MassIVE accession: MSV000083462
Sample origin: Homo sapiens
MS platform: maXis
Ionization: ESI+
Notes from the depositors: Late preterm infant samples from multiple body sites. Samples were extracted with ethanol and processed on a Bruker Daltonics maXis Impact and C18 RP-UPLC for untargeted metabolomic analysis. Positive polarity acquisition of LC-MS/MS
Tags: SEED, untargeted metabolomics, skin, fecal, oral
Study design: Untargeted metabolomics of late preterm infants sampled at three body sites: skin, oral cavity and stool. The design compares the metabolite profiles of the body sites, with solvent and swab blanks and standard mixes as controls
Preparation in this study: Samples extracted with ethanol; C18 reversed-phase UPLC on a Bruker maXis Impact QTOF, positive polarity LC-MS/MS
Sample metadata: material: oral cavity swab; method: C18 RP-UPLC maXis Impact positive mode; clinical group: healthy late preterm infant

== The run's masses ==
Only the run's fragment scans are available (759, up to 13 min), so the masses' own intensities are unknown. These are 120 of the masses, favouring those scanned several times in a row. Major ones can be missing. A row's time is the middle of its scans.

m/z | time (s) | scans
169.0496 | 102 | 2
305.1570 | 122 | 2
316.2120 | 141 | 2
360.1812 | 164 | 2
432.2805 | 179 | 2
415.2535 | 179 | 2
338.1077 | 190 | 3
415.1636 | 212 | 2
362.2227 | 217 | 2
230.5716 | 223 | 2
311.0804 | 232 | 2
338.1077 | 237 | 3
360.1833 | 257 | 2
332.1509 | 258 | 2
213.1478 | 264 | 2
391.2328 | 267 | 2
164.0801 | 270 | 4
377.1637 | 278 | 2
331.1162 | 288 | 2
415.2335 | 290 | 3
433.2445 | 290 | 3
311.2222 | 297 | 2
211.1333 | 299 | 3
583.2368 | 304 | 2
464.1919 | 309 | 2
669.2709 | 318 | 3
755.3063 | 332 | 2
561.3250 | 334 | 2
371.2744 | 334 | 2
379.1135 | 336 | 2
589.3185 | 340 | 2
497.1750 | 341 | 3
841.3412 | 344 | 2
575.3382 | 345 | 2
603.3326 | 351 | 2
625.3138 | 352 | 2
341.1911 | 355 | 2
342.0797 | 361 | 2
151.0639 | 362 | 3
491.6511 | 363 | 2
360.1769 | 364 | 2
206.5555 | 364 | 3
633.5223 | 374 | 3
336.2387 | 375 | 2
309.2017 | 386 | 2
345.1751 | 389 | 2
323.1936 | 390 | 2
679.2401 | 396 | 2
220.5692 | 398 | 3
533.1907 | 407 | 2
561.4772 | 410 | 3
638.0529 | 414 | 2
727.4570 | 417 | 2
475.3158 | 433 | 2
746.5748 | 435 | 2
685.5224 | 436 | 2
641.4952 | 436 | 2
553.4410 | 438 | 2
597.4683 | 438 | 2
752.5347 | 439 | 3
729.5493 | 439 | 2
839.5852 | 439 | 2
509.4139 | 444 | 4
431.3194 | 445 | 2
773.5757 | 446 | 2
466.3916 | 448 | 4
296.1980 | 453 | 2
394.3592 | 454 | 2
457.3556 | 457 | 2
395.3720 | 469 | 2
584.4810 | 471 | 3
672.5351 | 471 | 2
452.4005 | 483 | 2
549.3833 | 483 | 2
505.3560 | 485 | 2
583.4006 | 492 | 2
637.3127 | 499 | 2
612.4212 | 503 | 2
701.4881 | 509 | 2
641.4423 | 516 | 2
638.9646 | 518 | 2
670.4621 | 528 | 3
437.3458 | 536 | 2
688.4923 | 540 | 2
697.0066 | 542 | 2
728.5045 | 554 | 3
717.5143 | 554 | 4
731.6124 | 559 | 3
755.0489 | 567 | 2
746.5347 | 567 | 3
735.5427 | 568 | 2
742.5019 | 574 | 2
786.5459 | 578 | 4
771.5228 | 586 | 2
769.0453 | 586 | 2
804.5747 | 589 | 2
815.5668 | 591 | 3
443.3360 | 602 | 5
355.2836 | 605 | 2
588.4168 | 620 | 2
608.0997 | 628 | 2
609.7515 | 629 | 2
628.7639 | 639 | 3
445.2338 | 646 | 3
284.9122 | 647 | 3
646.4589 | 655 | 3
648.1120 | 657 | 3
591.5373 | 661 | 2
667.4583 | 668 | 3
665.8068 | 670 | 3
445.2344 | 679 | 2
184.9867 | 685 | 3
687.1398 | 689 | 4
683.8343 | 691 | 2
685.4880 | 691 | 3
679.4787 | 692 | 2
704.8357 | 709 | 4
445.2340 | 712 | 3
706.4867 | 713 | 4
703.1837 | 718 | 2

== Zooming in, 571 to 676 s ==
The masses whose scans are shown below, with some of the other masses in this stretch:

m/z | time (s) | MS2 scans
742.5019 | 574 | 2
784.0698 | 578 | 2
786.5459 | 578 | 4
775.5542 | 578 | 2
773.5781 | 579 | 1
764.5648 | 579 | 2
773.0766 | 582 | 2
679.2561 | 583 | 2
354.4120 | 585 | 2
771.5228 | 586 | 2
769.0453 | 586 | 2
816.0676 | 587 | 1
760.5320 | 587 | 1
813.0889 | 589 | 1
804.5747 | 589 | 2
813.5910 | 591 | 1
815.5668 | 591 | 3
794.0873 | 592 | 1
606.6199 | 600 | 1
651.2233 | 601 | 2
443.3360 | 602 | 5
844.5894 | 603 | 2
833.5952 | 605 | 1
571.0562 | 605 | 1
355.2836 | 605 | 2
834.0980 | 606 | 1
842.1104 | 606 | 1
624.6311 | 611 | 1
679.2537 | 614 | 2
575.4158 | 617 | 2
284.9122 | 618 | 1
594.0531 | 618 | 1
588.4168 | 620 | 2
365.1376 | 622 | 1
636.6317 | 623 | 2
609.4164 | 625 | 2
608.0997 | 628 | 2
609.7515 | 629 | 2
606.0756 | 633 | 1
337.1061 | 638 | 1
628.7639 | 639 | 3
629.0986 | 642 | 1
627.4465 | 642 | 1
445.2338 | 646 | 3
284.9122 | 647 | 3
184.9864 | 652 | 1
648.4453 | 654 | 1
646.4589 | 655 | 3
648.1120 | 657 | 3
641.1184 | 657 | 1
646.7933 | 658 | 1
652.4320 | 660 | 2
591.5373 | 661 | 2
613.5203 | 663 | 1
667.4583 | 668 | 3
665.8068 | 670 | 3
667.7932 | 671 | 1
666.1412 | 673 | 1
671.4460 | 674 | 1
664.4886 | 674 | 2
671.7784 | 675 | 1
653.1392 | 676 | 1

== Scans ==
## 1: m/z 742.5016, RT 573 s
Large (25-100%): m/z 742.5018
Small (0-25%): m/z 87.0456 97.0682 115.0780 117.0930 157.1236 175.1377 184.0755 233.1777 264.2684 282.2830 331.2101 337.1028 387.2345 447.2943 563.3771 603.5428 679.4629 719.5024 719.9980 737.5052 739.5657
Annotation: By mass alone: 117.0930 C6H13O2+, 87.0456 C4H7O2+. No formula scored well. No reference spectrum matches.

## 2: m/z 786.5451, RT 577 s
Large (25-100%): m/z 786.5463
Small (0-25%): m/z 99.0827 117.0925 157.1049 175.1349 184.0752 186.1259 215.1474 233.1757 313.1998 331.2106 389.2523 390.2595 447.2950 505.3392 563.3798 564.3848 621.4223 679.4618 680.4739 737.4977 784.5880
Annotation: Best ion formula, uncertain: C44H78NNaO7P+. Another ion of the same compound would help confirm this. Estimated probability 0.78.
Peak assignments: 117.0925 C6H13O2+; 175.1349 C9H19O3+; 186.1259 C11H17NNa+; 233.1757 C12H25O4+; 786.5463 precursor

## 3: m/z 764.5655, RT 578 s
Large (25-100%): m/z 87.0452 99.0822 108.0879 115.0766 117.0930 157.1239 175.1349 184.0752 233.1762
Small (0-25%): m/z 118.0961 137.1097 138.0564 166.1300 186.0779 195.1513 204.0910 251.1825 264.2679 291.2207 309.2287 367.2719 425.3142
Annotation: A weak lead: PC O-36:6, C44H78NO7P, [M+H]+. This scan alone may not settle the call. Estimated probability 0.67.
Peak assignments: 87.0452 C4H7O2+; 99.0822 C6H11O+; 115.0766 C6H11O2+; 117.0930 C6H13O2+; 138.0564 C7H8NO2+; 157.1239 C9H17O2+; 175.1349 C9H19O3+; 233.1762 C12H25O4+; 251.1825 C19H23+; 264.2679 C18H34N+

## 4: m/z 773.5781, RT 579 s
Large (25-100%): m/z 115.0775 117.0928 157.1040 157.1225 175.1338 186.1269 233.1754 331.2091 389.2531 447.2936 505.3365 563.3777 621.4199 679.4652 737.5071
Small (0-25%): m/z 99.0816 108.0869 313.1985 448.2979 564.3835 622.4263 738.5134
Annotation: By mass alone: 117.0928 C6H13O2+, 115.0775 C6H11O2+. No formula scored well. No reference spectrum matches.

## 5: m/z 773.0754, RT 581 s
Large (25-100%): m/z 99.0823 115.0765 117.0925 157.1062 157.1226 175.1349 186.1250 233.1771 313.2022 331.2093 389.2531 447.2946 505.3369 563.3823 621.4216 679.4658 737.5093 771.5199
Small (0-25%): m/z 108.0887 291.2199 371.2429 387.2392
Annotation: By mass alone: 99.0823 C6H11O+. No formula scored well. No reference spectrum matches.

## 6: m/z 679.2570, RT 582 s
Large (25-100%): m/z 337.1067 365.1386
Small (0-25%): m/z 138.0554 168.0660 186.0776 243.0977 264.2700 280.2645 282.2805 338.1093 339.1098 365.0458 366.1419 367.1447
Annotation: Tentative formulas, best first: C28H43N2O17+, score 0.08. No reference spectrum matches.

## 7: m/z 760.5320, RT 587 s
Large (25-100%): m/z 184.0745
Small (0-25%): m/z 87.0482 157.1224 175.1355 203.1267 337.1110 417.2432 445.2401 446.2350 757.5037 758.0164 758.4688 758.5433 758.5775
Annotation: ether phosphatidylcholine; PC O-36:8; C44H74NO7P; [M+H]+.
Peak assignments: 157.1224 C9H17O2+; 203.1267 C10H19O4+; 446.2350 C21H37NO7P+

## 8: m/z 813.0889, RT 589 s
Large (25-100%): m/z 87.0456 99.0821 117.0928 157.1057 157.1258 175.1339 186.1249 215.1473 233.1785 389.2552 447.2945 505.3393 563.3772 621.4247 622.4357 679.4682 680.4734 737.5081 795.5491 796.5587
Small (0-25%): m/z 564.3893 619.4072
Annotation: By mass alone: 117.0928 C6H13O2+, 87.0456 C4H7O2+. No formula scored well. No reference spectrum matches.

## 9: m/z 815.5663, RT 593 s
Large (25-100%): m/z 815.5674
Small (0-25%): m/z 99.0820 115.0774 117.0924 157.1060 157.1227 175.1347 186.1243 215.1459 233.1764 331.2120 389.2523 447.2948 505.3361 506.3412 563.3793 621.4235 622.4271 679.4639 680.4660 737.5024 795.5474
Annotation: Best ion formula, uncertain: C46H81NaO8P+. Another ion of the same compound would help confirm this.

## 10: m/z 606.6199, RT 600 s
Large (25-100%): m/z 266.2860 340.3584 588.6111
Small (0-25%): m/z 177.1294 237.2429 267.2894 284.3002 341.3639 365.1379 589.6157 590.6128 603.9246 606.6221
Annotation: Ion formula C40H80NO2+; adduct and structure open. Estimated probability 1.00.
Peak assignments: 266.2860 C18H36N+; 340.3584 C22H46NO+; 588.6111 C40H78NO+; 606.6221 precursor

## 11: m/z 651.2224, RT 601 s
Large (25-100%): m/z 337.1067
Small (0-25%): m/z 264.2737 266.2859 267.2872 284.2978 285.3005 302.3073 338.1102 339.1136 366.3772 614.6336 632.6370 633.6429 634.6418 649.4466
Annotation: Ion formula C36H36NaO10+; adduct and structure open. Estimated probability 0.95.

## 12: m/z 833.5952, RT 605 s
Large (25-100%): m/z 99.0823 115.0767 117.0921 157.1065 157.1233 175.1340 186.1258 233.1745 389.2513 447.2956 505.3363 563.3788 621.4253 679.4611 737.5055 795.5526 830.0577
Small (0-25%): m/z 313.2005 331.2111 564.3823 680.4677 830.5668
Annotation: By mass alone: 99.0823 C6H11O+. No formula scored well. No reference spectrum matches.

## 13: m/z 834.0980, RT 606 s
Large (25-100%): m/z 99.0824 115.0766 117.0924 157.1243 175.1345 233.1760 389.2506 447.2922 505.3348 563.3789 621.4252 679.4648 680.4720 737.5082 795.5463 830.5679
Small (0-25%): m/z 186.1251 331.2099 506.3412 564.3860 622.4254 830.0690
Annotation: By mass alone: 157.1243 C9H17O2+, 99.0824 C6H11O+. No formula scored well. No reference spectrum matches.

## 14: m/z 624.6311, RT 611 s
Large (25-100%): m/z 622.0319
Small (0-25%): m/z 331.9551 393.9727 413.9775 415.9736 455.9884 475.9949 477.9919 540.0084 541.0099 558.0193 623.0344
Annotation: Best ion formula, uncertain: C40H82NO3+. Some main peaks are unassigned, so the spectrum may be mixed.

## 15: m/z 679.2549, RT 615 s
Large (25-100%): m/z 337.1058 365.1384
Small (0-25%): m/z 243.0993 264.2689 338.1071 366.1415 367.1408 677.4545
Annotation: Tentative formulas, best first: C40H39O10+, score 0.20. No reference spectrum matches.

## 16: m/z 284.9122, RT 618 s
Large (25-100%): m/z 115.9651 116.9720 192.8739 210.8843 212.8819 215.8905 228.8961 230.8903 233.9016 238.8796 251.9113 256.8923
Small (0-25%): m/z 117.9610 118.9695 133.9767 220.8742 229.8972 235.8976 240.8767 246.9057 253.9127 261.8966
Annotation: Reads as inorganic or metal-containing ion. Estimated probability 0.80.

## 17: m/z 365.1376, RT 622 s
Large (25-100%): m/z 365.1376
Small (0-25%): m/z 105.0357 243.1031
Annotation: Best ion formula, uncertain: C20H22NaO5+. Estimated probability 0.63.
Possible structures for C20H22O5 [M+Na]+ (probability): Di(propylene glycol) dibenzoate, CC(COCC(C)OC(=O)c1ccccc1)OC(=O)c1ccccc1 (0.29); 2-(2-benzoyloxypropoxy)propyl benzoate, CC(COC(=O)c1ccccc1)OCC(C)OC(=O)c1ccccc1 (0.09); 3-(3-benzoyloxypropoxy)propyl benzoate, O=C(OCCCOCCCOC(=O)c1ccccc1)c1ccccc1 (0.06); [2-(benzoyloxymethyl)-2-(hydroxymethyl)butyl] benzoate, CCC(CO)(COC(=O)c1ccccc1)COC(=O)c1ccccc1 (0.05); none of these (0.51)
Peak assignments: 243.1031 C15H15O3+; 365.1376 precursor

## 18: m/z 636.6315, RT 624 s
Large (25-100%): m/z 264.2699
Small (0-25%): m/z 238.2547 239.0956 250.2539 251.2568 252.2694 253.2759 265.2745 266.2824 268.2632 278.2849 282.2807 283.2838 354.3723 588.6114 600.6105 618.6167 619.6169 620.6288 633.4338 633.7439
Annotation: [M+H]+ of Cer 18:1;O2/23:0, C41H81NO3 (rule-based lipid annotation).
Peak assignments: 250.2539 C17H32N+; 252.2694 C17H34N+; 264.2699 C18H34N+; 282.2807 C18H36NO+; 618.6167 C41H80NO2+

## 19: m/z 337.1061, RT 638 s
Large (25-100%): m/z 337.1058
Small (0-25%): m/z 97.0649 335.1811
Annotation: Best ion formula, uncertain: C20H17O5+. Possibly formed in the source.

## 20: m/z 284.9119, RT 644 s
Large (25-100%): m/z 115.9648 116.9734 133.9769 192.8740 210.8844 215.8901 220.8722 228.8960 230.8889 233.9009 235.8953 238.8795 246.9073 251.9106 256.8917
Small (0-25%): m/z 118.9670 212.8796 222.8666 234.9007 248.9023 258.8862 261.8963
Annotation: Reads as inorganic or metal-containing ion. Estimated probability 0.80.

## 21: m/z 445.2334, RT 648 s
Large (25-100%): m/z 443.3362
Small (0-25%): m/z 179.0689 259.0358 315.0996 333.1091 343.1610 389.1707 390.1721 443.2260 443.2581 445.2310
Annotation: Best ion formula, uncertain: C20H39NaO7P+. Some main peaks are unassigned, so the spectrum may be mixed.

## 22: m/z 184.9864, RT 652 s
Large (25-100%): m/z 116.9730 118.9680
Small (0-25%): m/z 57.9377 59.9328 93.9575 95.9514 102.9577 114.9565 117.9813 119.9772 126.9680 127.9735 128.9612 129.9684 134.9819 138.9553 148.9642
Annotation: Reads as inorganic or metal-containing ion. Estimated probability 0.80.

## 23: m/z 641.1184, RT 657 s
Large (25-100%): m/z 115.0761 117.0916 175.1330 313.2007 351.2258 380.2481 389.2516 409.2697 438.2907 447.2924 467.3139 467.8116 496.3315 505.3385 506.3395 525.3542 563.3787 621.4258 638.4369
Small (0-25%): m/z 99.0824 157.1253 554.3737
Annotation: By mass alone: 99.0824 C6H11O+. No formula scored well. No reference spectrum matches.

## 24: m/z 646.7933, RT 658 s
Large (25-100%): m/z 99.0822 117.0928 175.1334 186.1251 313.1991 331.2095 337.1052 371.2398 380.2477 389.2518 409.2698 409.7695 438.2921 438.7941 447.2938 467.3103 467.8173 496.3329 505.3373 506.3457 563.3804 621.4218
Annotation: By mass alone: 117.0928 C6H13O2+, 99.0822 C6H11O+. No formula scored well. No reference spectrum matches.

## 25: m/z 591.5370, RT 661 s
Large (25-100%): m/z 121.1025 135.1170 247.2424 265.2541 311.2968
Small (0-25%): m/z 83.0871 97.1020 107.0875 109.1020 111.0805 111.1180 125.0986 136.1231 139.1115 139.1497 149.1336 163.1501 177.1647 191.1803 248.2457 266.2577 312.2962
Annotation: Ion formula C38H71O4+; adduct and structure open. Estimated probability 0.94.
Peak assignments: 83.0871 C6H11+; 97.1020 C7H13+; 107.0875 C8H11+; 109.1020 C8H13+; 111.0805 C7H11O+; 111.1180 C8H15+; 121.1025 C9H13+; 135.1170 C10H15+; 139.1115 C9H15O+; 139.1497 C10H19+; 149.1336 C11H17+; 163.1501 C12H19+; 177.1647 C13H21+; 191.1803 C14H23+; 247.2424 C18H31+; 265.2541 C18H33O+; 311.2968 C20H39O2+

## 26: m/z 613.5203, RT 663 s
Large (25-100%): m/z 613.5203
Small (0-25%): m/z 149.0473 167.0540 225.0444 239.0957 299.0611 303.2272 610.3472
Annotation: Ion formula C38H70NaO4+; adduct and structure open. This scan alone may not settle the call.

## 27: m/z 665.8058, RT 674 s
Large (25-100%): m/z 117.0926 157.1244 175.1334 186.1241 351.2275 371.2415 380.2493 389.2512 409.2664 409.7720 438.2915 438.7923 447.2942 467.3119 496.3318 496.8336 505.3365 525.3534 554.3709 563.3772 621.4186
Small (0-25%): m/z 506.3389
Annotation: By mass alone: 157.1244 C9H17O2+. No formula scored well. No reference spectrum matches.

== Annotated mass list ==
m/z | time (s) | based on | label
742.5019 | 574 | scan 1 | unknown
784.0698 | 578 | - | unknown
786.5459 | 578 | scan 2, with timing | probably [M+Na]+ of the molecule that gives 764.5648 (tentatively PC O-36:6)
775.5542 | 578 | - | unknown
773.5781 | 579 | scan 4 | unknown
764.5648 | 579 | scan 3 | tentatively PC O-36:6, C44H78NO7P [M+H]+
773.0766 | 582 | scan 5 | unknown
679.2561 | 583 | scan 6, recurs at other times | unknown (perhaps background, or a peak's tail)
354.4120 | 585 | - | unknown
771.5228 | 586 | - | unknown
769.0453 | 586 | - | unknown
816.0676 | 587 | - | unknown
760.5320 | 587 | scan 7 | PC O-36:8, C44H74NO7P [M+H]+
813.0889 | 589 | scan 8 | unknown
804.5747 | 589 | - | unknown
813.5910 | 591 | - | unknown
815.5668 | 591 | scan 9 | tentatively C46H81NaO8P+
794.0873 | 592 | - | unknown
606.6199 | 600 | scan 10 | C40H80NO2+
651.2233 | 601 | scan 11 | C36H36NaO10+
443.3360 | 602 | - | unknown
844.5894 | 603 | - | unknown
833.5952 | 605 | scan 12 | unknown
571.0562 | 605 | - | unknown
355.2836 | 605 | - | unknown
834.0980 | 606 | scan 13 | unknown
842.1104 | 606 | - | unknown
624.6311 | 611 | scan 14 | tentatively C40H82NO3+ (the spectrum may be mixed)
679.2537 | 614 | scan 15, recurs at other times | unknown (perhaps background, or a peak's tail)
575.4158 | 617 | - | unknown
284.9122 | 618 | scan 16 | probably an inorganic or metal-containing ion
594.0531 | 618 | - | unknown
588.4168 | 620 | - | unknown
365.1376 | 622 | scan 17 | tentatively C20H22NaO5+
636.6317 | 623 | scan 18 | Cer 18:1;O2/23:0, C41H81NO3 [M+H]+
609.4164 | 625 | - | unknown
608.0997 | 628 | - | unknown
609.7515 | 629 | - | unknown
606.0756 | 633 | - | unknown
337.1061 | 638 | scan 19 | tentatively C20H17O5+
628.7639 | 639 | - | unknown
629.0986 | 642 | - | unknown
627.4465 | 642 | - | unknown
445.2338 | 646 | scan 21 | tentatively C20H39NaO7P+ (the spectrum may be mixed)
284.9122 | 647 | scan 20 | probably an inorganic or metal-containing ion
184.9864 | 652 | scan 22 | probably an inorganic or metal-containing ion
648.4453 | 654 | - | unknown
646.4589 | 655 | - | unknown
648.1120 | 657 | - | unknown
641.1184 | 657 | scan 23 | unknown
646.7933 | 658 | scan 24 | unknown
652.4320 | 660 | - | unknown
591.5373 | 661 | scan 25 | C38H71O4+
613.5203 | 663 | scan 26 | probably C38H70NaO4+
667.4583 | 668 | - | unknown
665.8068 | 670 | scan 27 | unknown
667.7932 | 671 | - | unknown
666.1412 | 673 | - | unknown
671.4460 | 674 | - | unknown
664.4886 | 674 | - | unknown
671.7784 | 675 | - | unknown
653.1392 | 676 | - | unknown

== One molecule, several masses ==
- At 579 s, 2 masses probably come from one molecule, tentatively PC O-36:6 (C44H78NO7P): 764.5648 [M+H]+ and 786.5459 [M+Na]+.